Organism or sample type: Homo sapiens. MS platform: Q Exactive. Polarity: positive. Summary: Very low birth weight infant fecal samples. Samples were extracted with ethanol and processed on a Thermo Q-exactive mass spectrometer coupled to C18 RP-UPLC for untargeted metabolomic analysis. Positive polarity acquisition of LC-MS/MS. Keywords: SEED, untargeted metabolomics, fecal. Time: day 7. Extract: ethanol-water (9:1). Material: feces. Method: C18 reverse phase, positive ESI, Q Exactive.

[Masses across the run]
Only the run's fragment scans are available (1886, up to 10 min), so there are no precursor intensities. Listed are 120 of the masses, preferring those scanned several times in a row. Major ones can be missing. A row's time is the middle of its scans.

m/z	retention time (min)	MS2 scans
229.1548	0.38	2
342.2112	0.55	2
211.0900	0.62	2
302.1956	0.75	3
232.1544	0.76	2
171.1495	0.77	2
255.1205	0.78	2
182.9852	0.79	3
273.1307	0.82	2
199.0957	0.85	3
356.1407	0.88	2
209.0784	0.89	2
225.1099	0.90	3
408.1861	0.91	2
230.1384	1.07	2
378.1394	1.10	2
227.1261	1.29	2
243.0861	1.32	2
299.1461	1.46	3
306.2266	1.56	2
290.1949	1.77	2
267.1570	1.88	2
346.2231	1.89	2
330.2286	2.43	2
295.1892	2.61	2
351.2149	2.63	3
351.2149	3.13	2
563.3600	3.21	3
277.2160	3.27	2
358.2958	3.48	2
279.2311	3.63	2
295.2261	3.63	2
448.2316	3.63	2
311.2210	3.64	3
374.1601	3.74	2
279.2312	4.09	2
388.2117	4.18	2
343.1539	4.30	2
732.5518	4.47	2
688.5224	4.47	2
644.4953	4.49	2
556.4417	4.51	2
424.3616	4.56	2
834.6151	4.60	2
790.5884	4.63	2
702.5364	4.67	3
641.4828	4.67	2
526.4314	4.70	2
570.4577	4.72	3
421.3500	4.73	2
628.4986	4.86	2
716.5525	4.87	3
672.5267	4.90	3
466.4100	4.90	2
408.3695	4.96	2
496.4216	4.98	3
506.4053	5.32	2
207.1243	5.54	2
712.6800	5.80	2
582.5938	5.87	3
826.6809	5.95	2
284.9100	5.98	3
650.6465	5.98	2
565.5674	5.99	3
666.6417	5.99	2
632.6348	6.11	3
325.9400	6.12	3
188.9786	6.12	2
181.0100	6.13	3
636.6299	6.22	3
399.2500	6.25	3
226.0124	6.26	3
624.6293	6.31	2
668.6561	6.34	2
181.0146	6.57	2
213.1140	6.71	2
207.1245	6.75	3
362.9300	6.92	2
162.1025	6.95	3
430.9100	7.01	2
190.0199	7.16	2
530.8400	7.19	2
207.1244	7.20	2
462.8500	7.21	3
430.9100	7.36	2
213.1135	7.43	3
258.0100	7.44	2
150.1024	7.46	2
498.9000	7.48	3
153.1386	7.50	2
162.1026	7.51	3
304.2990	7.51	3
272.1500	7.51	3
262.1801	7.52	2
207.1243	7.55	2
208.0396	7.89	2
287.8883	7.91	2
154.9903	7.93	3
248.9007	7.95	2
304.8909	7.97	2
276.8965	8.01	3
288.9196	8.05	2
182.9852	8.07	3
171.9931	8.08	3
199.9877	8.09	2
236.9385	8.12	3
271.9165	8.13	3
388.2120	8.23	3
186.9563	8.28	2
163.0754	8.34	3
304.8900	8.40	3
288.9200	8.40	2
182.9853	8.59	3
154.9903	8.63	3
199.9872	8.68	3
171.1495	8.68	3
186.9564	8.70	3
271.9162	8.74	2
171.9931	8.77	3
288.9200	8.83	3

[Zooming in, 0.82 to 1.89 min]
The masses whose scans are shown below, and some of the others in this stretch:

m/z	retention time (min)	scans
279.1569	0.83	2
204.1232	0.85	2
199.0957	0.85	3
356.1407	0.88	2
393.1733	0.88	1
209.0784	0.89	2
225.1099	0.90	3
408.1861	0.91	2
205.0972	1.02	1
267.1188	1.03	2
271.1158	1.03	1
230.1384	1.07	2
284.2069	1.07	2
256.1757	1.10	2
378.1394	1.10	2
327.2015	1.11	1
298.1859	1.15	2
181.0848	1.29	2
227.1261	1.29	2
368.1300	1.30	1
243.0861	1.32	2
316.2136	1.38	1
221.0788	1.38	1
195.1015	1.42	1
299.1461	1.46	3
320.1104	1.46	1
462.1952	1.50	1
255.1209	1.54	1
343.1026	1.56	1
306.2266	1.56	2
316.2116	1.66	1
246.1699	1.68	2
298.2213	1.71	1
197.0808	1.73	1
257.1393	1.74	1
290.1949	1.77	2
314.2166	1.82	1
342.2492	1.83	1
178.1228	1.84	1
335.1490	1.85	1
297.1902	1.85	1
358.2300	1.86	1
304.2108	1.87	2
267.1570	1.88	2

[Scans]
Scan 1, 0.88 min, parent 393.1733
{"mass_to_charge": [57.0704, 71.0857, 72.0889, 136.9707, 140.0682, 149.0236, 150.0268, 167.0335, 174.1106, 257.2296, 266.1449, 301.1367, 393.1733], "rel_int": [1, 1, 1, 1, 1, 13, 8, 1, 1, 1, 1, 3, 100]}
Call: Small ions: 71.0857 C5H11+, 57.0704 C4H9+.

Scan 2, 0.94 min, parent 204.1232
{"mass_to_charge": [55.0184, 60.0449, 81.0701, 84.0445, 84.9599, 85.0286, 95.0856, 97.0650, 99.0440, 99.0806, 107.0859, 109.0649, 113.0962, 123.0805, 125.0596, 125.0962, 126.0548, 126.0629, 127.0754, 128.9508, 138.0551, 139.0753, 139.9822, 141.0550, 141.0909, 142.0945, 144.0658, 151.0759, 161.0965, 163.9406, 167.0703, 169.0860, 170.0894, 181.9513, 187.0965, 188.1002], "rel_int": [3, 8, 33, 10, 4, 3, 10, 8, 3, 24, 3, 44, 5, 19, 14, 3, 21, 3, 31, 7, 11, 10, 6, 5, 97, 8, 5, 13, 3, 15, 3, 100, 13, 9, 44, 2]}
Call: The ion is C9H18NO4+.
Fragment ions:
  81.0701: C6H9+ loss of C3H9NO4
  95.0856: C7H11+ loss of C2H7NO4
  97.0650: C6H9O+ loss of C3H9NO3
  99.0806: C6H11O+ loss of C3H7NO3
  109.0649: C7H9O+
  113.0962: C7H13O+ loss of C2H5NO3
  123.0805: C8H11O+
  125.0596: C7H9O2+
  127.0754: C7H11O2+ loss of C2H7NO2
  139.0753: C8H11O2+
  141.0550: C7H9O3+
  141.0909: C8H13O2+ loss of CH5NO2
  151.0759: C9H11O2+ loss of 2 H2O + NH3
  169.0860: C9H13O3+ loss of H2O + NH3
  187.0965: C9H15O4+ loss of NH3

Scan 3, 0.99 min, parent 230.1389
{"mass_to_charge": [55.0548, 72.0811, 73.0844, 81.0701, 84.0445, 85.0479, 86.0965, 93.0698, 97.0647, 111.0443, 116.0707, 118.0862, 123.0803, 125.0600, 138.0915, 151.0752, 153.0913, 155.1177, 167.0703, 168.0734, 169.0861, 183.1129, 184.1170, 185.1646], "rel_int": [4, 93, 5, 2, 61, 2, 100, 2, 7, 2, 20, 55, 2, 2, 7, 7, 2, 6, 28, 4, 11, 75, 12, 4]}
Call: Ion C11H20NO4+, likely [M+H]+ of C11H19NO4; structure open. Class: Carboxylic acids and derivatives.
Fragment ions:
  72.0811: C4H10N+ loss of C7H10O4
  84.0445: C4H6NO+ loss of C7H14O3
  86.0965: C5H12N+ loss of C6H8O4
  97.0647: C6H9O+ loss of C5H11NO3
  116.0707: C5H10NO2+ loss of C6H10O2
  118.0862: C5H12NO2+ loss of C6H8O2
  138.0915: C8H12NO+ loss of C3H8O3
  151.0752: C9H11O2+
  167.0703: C9H11O3+
  169.0861: C9H13O3+ loss of C2H7NO
Structure candidates for C11H19NO4 [M+H]+, most likely first:
  3-methyl-2-(5-oxohexanoylamino)butanoic acid, CC(=O)CCCC(=O)NC(C(=O)O)C(C)C (0.11)
  not listed (0.89)

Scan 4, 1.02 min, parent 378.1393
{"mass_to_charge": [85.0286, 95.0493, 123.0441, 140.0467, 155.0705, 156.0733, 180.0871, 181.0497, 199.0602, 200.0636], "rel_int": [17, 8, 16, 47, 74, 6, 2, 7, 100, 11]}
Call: [M+NH4]+ of C15H20O10: Glucosyringic acid, COc1cc(C(=O)O)cc(OC)c1OC1OC(CO)C(O)C(O)C1O, or an isomer much like it. Class: Tannins.
Fragment ions:
  85.0286: C4H5O2+
  95.0493: C6H7O+
  123.0441: C7H7O2+
  140.0467: C7H8O3+•
  155.0705: C8H11O3+
  181.0497: C9H9O4+ loss of C6H15NO6
  199.0602: C9H11O5+ loss of C6H13NO5
Structure candidates for C15H20O10 [M+NH4]+, most likely first:
  Glucosyringic acid, COc1cc(C(=O)O)cc(OC)c1OC1OC(CO)C(O)C(O)C1O (0.40)
  Benzoic acid + 1O, 2MeO, O-Hex, COc1cc(C(=O)OC2OC(CO)C(O)C(O)C2O)cc(OC)c1O (0.12)
  not listed (0.48)

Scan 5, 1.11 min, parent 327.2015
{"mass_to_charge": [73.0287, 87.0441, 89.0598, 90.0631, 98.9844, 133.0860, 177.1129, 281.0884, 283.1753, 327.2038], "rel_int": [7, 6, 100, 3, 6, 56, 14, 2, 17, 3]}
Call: The ion is C14H31O8+. Class: Organooxygen compounds.
Fragment ions:
  73.0287: C3H5O2+
  87.0441: C4H7O2+
  89.0598: C4H9O2+
  133.0860: C6H13O3+ loss of C8H18O5
  177.1129: C8H17O4+ loss of C6H14O4
  283.1753: C12H27O7+ loss of C2H4O
  327.2038: C14H31O8+ (precursor)

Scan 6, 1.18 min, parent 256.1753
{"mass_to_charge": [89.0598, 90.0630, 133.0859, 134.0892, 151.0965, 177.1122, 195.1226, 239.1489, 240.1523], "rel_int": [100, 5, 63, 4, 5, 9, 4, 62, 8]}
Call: C10H22O6, seen as [M+NH4]+; assigned to pentaethylene glycol, OCCOCCOCCOCCOCCO. Class: Organooxygen compounds.
Fragment ions:
  89.0598: C4H9O2+ (piece *CCOCCO)
  133.0859: C6H13O3+ (piece *CCOCCOCCO)
  151.0965: C6H15O4+ (piece *OCCOCCOCCO)
  177.1122: C8H17O4+ (piece *CCOCCOCCOCCO)
  239.1489: C10H23O6+ loss of NH3
Structure candidates for C10H22O6 [M+NH4]+, most likely first:
  pentaethylene glycol, OCCOCCOCCOCCOCCO (0.91)
  not listed (0.09)

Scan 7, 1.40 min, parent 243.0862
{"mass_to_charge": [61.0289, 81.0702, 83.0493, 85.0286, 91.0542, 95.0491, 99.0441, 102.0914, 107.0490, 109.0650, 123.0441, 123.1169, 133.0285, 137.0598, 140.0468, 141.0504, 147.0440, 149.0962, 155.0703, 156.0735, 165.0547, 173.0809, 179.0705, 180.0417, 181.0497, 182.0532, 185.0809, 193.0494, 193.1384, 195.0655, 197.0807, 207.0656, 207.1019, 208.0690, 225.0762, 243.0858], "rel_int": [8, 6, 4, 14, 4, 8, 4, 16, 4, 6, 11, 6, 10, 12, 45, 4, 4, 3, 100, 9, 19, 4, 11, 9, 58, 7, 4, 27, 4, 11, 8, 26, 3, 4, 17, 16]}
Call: Ion C11H15O6+, likely [M+H]+ of C11H14O6; structure open. Class: Organooxygen compounds.
Fragment ions:
  61.0289: C2H5O2+ loss of C9H10O4
  81.0702: C6H9+ loss of C5H6O6
  85.0286: C4H5O2+ loss of C7H10O4
  91.0542: C7H7+ loss of C4H8O6
  95.0491: C6H7O+ loss of C5H8O5
  109.0650: C7H9O+ loss of C4H6O5
  123.0441: C7H7O2+ loss of C4H8O4
  133.0285: C8H5O2+
  137.0598: C8H9O2+ loss of C3H6O4
  140.0468: C7H8O3+•
  155.0703: C8H11O3+ loss of C3H4O3
  165.0547: C9H9O3+ loss of C2H6O3
  179.0705: C10H11O3+ loss of CH2O2 + H2O
  181.0497: C9H9O4+ loss of C2H6O2
  193.0494: C10H9O4+
  195.0655: C10H11O4+ loss of CH4O2
  197.0807: C10H13O4+ loss of CH2O2
  207.0656: C11H11O4+ loss of 2 H2O
  225.0762: C11H13O5+ loss of H2O
  243.0858: C11H15O6+ (precursor)
Structure candidates for C11H14O6 [M+H]+, most likely first:
  2,3-dihydroxy-1-(4-hydroxy-3,5-dimethoxyphenyl)propan-1-one, COc1cc(C(=O)C(O)CO)cc(OC)c1O (0.48)
  methyl 2-hydroxy-2-(4-hydroxy-3,5-dimethoxyphenyl)acetate, COC(=O)C(O)c1cc(OC)c(O)c(OC)c1 (0.04)
  not listed (0.48)

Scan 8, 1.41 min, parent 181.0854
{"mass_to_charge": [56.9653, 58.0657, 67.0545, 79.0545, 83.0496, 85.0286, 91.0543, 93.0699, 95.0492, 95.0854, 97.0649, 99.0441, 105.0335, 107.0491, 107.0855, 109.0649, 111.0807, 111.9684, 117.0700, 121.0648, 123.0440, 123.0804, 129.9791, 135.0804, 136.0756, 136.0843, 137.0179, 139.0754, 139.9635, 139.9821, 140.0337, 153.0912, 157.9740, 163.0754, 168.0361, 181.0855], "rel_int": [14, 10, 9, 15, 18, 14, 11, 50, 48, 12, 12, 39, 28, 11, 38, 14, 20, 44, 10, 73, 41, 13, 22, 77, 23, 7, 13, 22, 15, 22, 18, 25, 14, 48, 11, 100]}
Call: The ion is C10H13O3+.
Fragment ions:
  67.0545: C5H7+ loss of C5H6O3
  79.0545: C6H7+ loss of C4H6O3
  83.0496: C5H7O+ loss of C5H6O2
  85.0286: C4H5O2+ loss of C6H8O
  91.0543: C7H7+ loss of C3H6O3
  93.0699: C7H9+ loss of C3H4O3
  95.0492: C6H7O+ loss of C4H6O2
  95.0854: C7H11+ loss of C3H2O3
  97.0649: C6H9O+ loss of C4H4O2
  99.0441: C5H7O2+ loss of C5H6O
  105.0335: C7H5O+ loss of C3H8O2
  107.0491: C7H7O+ loss of C3H6O2
  107.0855: C8H11+ loss of C2H2O3
  109.0649: C7H9O+ loss of C3H4O2
  111.0807: C7H11O+ loss of C3H2O2
  117.0700: C9H9+ loss of CH2O2 + H2O
  121.0648: C8H9O+ loss of C2H4O2
  123.0440: C7H7O2+ loss of C3H6O
  123.0804: C8H11O+ loss of C2H2O2
  135.0804: C9H11O+ loss of CH2O2
  139.0754: C8H11O2+ loss of C2H2O
  153.0912: C9H13O2+ loss of CO
  163.0754: C10H11O2+ loss of H2O
  181.0855: C10H13O3+ (precursor)

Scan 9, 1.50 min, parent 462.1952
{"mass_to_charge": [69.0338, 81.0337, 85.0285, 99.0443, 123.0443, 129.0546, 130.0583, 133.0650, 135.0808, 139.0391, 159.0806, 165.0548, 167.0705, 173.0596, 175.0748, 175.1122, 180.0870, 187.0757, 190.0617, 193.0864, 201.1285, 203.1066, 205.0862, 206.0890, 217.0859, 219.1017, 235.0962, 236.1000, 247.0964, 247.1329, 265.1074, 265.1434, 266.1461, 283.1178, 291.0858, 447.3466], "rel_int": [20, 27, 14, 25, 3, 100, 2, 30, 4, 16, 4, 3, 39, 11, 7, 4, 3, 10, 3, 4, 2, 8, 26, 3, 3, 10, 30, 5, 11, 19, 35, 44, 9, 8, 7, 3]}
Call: Ion C20H32NO11+, likely [M+NH4]+ of C20H28O11; structure open.
Fragment ions:
  69.0338: C4H5O+
  81.0337: C5H5O+
  85.0285: C4H5O2+
  99.0443: C5H7O2+
  129.0546: C6H9O3+
  133.0650: C9H9O+
  139.0391: C7H7O3+
  159.0806: C11H11O+
  167.0705: C9H11O3+
  173.0596: C11H9O2+
  175.0748: C11H11O2+
  187.0757: C12H11O2+
  193.0864: C11H13O3+
  203.1066: C13H15O2+
  205.0862: C12H13O3+
  219.1017: C13H15O3+
  235.0962: C13H15O4+
  247.0964: C14H15O4+
  247.1329: C15H19O3+
  265.1074: C14H17O5+ loss of C6H15NO6
  265.1434: C15H21O4+ loss of C5H11NO7
  283.1178: C14H19O6+ loss of C6H13NO5

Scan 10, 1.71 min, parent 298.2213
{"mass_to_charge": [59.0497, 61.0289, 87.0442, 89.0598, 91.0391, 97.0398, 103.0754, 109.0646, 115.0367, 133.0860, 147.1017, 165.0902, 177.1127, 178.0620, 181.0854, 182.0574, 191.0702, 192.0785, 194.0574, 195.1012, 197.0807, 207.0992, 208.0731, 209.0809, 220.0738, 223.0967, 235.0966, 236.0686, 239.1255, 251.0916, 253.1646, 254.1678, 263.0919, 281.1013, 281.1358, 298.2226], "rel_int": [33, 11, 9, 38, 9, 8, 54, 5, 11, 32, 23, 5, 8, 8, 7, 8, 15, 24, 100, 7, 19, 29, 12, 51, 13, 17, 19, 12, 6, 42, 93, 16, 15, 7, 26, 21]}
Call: Ion C13H32NO6+, likely [M+NH4]+ of C13H28O6; structure open. Much of the strong signal is not assigned to this ion.

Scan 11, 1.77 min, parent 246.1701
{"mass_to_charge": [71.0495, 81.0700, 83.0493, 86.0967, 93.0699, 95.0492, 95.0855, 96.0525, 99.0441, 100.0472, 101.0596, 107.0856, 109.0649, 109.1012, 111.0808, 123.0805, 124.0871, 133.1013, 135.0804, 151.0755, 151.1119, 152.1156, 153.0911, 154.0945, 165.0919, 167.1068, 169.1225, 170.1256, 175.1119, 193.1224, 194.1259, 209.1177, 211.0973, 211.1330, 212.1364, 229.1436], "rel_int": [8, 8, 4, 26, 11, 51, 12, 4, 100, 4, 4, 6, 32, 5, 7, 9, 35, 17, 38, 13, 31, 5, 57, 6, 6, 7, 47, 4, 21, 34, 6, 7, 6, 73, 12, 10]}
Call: The ion is C12H24NO4+.
Fragment ions:
  71.0495: C4H7O+ loss of C8H17NO3
  81.0700: C6H9+ loss of C6H15NO4
  83.0493: C5H7O+ loss of C7H17NO3
  93.0699: C7H9+
  95.0492: C6H7O+
  95.0855: C7H11+ loss of C5H13NO4
  99.0441: C5H7O2+ loss of C7H17NO2
  101.0596: C5H9O2+ loss of C7H15NO2
  107.0856: C8H11+
  109.0649: C7H9O+
  109.1012: C8H13+ loss of C4H11NO4
  111.0808: C7H11O+ loss of C5H13NO3
  123.0805: C8H11O+
  133.1013: C10H13+
  135.0804: C9H11O+
  151.0755: C9H11O2+
  151.1119: C10H15O+
  153.0911: C9H13O2+
  165.0919: C10H13O2+
  167.1068: C10H15O2+
  169.1225: C10H17O2+ loss of C2H7NO2
  175.1119: C12H15O+
  193.1224: C12H17O2+ loss of 2 H2O + NH3
  211.1330: C12H19O3+ loss of H2O + NH3
  229.1436: C12H21O4+ loss of NH3

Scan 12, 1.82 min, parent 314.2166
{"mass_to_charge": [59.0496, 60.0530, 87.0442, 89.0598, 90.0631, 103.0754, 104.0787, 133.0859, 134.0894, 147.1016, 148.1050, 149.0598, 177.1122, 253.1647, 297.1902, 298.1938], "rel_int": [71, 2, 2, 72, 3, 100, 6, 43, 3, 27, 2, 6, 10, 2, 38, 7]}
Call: [M+NH4]+ of C13H28O7, probably hexaethylene glycol monomethyl ether, COCCOCCOCCOCCOCCOCCO. Class: Organooxygen compounds.
Fragment ions:
  59.0496: C3H7O+
  89.0598: C4H9O2+
  103.0754: C5H11O2+ (piece *CCOCCOC)
  133.0859: C6H13O3+
  147.1016: C7H15O3+ (piece *CCOCCOCCOC)
  149.0598: C9H9O2+
  297.1902: C13H29O7+ loss of NH3
Structure candidates for C13H28O7 [M+NH4]+, most likely first:
  hexaethylene glycol monomethyl ether, COCCOCCOCCOCCOCCOCCO (0.78)
  not listed (0.22)

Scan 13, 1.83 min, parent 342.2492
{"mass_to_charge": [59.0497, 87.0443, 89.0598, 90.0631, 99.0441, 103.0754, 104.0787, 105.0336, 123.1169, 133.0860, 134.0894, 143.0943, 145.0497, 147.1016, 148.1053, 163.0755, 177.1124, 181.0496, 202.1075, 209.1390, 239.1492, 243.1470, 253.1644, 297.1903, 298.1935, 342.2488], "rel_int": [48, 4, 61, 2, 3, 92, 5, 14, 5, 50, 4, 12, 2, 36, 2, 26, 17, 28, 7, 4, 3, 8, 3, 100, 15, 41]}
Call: Tentative composition C15H36NO7+. This spectrum alone may not be enough to confirm it.
Fragment ions:
  59.0497: C3H7O+
  87.0443: C4H7O2+
  89.0598: C4H9O2+
  103.0754: C5H11O2+
  105.0336: C7H5O+
  123.1169: C9H15+
  133.0860: C6H13O3+
  147.1016: C7H15O3+
  163.0755: C10H11O2+
  177.1124: C8H17O4+
  297.1903: C13H29O7+ loss of C2H7N
  342.2488: C15H36NO7+ (precursor)
Structure candidates for C15H32O7 [M+NH4]+, most likely first:
  CCOCCOCCOCCOCCOCCOCCOC (0.07)
  COCCOCCCOCCOCCOCCOCCOC (in silico) (0.05)
  not listed (0.88)

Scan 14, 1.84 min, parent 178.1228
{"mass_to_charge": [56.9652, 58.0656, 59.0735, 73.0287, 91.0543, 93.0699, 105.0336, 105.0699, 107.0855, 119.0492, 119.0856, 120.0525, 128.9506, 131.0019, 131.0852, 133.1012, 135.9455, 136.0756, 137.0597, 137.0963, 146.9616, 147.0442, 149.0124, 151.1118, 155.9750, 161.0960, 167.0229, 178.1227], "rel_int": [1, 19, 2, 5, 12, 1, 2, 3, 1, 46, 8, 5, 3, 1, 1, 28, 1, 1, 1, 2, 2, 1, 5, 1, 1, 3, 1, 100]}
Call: The ion is C11H16NO+.
Fragment ions:
  58.0656: C3H8N+ loss of C8H8O
  91.0543: C7H7+ loss of C4H9NO
  105.0336: C7H5O+ loss of C4H11N
  105.0699: C8H9+ loss of C3H7NO
  119.0492: C8H7O+ loss of C3H9N
  119.0856: C9H11+ loss of C2H5NO
  133.1012: C10H13+ loss of CH3NO
  137.0963: C9H13O+ loss of C2H3N
  161.0960: C11H13O+ loss of NH3
  178.1227: C11H16NO+ (precursor)
Structure candidates for C11H16NO [M]+, most likely first:
  (3-formylphenyl)methyl-trimethylazanium, C[N+](C)(C)Cc1cccc(C=O)c1 (0.08)
  (2-formylphenyl)methyl-trimethylazanium, C[N+](C)(C)Cc1ccccc1C=O (0.05)
  not listed (0.87)

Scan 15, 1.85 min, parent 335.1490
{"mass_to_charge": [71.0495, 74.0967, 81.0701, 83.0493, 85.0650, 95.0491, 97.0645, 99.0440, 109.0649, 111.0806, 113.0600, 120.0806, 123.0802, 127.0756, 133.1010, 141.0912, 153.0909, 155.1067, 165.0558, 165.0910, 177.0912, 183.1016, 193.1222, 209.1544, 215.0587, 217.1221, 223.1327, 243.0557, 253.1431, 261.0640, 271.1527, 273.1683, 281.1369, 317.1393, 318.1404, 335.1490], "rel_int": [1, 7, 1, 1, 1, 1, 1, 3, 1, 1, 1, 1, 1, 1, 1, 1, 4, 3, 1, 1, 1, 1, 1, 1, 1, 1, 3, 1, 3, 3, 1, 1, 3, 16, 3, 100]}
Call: Neutral losses: H2O to 317.1393. Small ions: 133.1010 C10H13+, 120.0806 C8H10N+, 81.0701 C6H9+, 74.0967 C4H12N+.

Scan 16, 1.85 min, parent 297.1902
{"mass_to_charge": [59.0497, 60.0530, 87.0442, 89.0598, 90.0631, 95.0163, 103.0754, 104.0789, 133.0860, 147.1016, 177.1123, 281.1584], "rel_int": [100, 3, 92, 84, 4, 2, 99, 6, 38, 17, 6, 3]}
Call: Appears at about the same time as scan 12, and the two masses fit one molecule, C13H28O7, as [M+NH4]+ there and [M+H]+ here. [M+H]+ of C13H28O7; best candidate, uncertain: hexaethylene glycol monomethyl ether, COCCOCCOCCOCCOCCOCCO. Class: Organooxygen compounds.
Fragment ions:
  59.0497: C3H7O+
  87.0442: C4H7O2+
  89.0598: C4H9O2+
  103.0754: C5H11O2+ loss of C8H18O5
  133.0860: C6H13O3+ loss of C7H16O4
  147.1016: C7H15O3+ loss of C6H14O4
  177.1123: C8H17O4+ loss of C5H12O3
Structure candidates for C13H28O7 [M+H]+, most likely first:
  hexaethylene glycol monomethyl ether, COCCOCCOCCOCCOCCOCCO (0.69)
  not listed (0.31)

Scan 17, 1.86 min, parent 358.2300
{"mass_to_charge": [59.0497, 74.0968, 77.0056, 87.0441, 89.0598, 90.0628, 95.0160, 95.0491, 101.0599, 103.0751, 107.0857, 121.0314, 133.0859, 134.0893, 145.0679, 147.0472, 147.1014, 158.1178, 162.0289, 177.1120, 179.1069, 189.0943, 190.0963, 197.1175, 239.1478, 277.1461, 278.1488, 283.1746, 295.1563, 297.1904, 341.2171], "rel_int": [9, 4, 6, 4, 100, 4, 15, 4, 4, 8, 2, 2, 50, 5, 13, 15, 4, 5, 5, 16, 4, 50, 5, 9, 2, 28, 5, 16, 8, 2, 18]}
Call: Small ions: 89.0598 C4H9O2+, 59.0497 C3H7O+.

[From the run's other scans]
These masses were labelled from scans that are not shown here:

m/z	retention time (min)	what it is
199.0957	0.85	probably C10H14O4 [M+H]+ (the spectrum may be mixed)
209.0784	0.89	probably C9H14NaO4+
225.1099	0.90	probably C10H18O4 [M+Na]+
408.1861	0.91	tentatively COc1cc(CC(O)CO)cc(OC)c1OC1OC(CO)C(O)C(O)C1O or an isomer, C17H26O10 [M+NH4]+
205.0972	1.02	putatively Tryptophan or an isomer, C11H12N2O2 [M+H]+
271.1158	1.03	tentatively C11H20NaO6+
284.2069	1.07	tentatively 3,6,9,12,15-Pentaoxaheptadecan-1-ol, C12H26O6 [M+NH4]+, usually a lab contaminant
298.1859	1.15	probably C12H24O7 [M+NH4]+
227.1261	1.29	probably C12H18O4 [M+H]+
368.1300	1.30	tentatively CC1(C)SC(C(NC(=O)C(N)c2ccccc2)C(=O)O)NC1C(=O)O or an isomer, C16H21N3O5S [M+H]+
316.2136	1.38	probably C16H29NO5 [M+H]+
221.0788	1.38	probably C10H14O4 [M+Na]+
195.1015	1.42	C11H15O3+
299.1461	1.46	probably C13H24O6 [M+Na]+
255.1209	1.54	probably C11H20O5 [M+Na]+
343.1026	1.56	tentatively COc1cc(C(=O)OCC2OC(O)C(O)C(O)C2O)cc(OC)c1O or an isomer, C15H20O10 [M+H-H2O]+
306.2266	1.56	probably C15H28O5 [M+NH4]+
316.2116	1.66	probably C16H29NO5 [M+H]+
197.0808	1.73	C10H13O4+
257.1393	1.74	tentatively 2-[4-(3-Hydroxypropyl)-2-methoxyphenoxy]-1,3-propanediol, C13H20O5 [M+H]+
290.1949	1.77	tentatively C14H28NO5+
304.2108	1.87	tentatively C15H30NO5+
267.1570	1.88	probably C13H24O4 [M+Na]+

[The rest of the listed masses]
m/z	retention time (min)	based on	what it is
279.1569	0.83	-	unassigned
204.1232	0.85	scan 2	C9H18NO4+
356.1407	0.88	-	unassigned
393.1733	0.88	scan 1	unassigned
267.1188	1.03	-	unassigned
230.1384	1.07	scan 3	probably C11H19NO4 [M+H]+
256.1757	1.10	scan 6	pentaethylene glycol, C10H22O6 [M+NH4]+, usually a lab contaminant
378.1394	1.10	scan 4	Glucosyringic acid or an isomer, C15H20O10 [M+NH4]+
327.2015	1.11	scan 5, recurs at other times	C14H31O8+ (perhaps background, or a peak's tail)
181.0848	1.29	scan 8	C10H13O3+
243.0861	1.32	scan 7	probably C11H14O6 [M+H]+
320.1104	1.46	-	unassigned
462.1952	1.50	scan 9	probably C20H28O11 [M+NH4]+
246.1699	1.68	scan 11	C12H24NO4+
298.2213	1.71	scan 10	probably C13H28O6 [M+NH4]+ (the spectrum may be mixed)
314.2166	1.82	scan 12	likely hexaethylene glycol monomethyl ether, C13H28O7 [M+NH4]+, usually a lab contaminant
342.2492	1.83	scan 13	tentatively C15H36NO7+
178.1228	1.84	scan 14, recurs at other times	C11H16NO+ (perhaps background, or a peak's tail)
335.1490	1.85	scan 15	unassigned
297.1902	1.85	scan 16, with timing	probably [M+H]+ of the molecule that gives 314.2166 (likely hexaethylene glycol monomethyl ether), usually a lab contaminant
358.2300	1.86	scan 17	unassigned

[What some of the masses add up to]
- At 1.82 min, 2 masses probably come from one molecule, likely hexaethylene glycol monomethyl ether (C13H28O7), usually a lab contaminant: 314.2166 [M+NH4]+ and 297.1902 [M+H]+.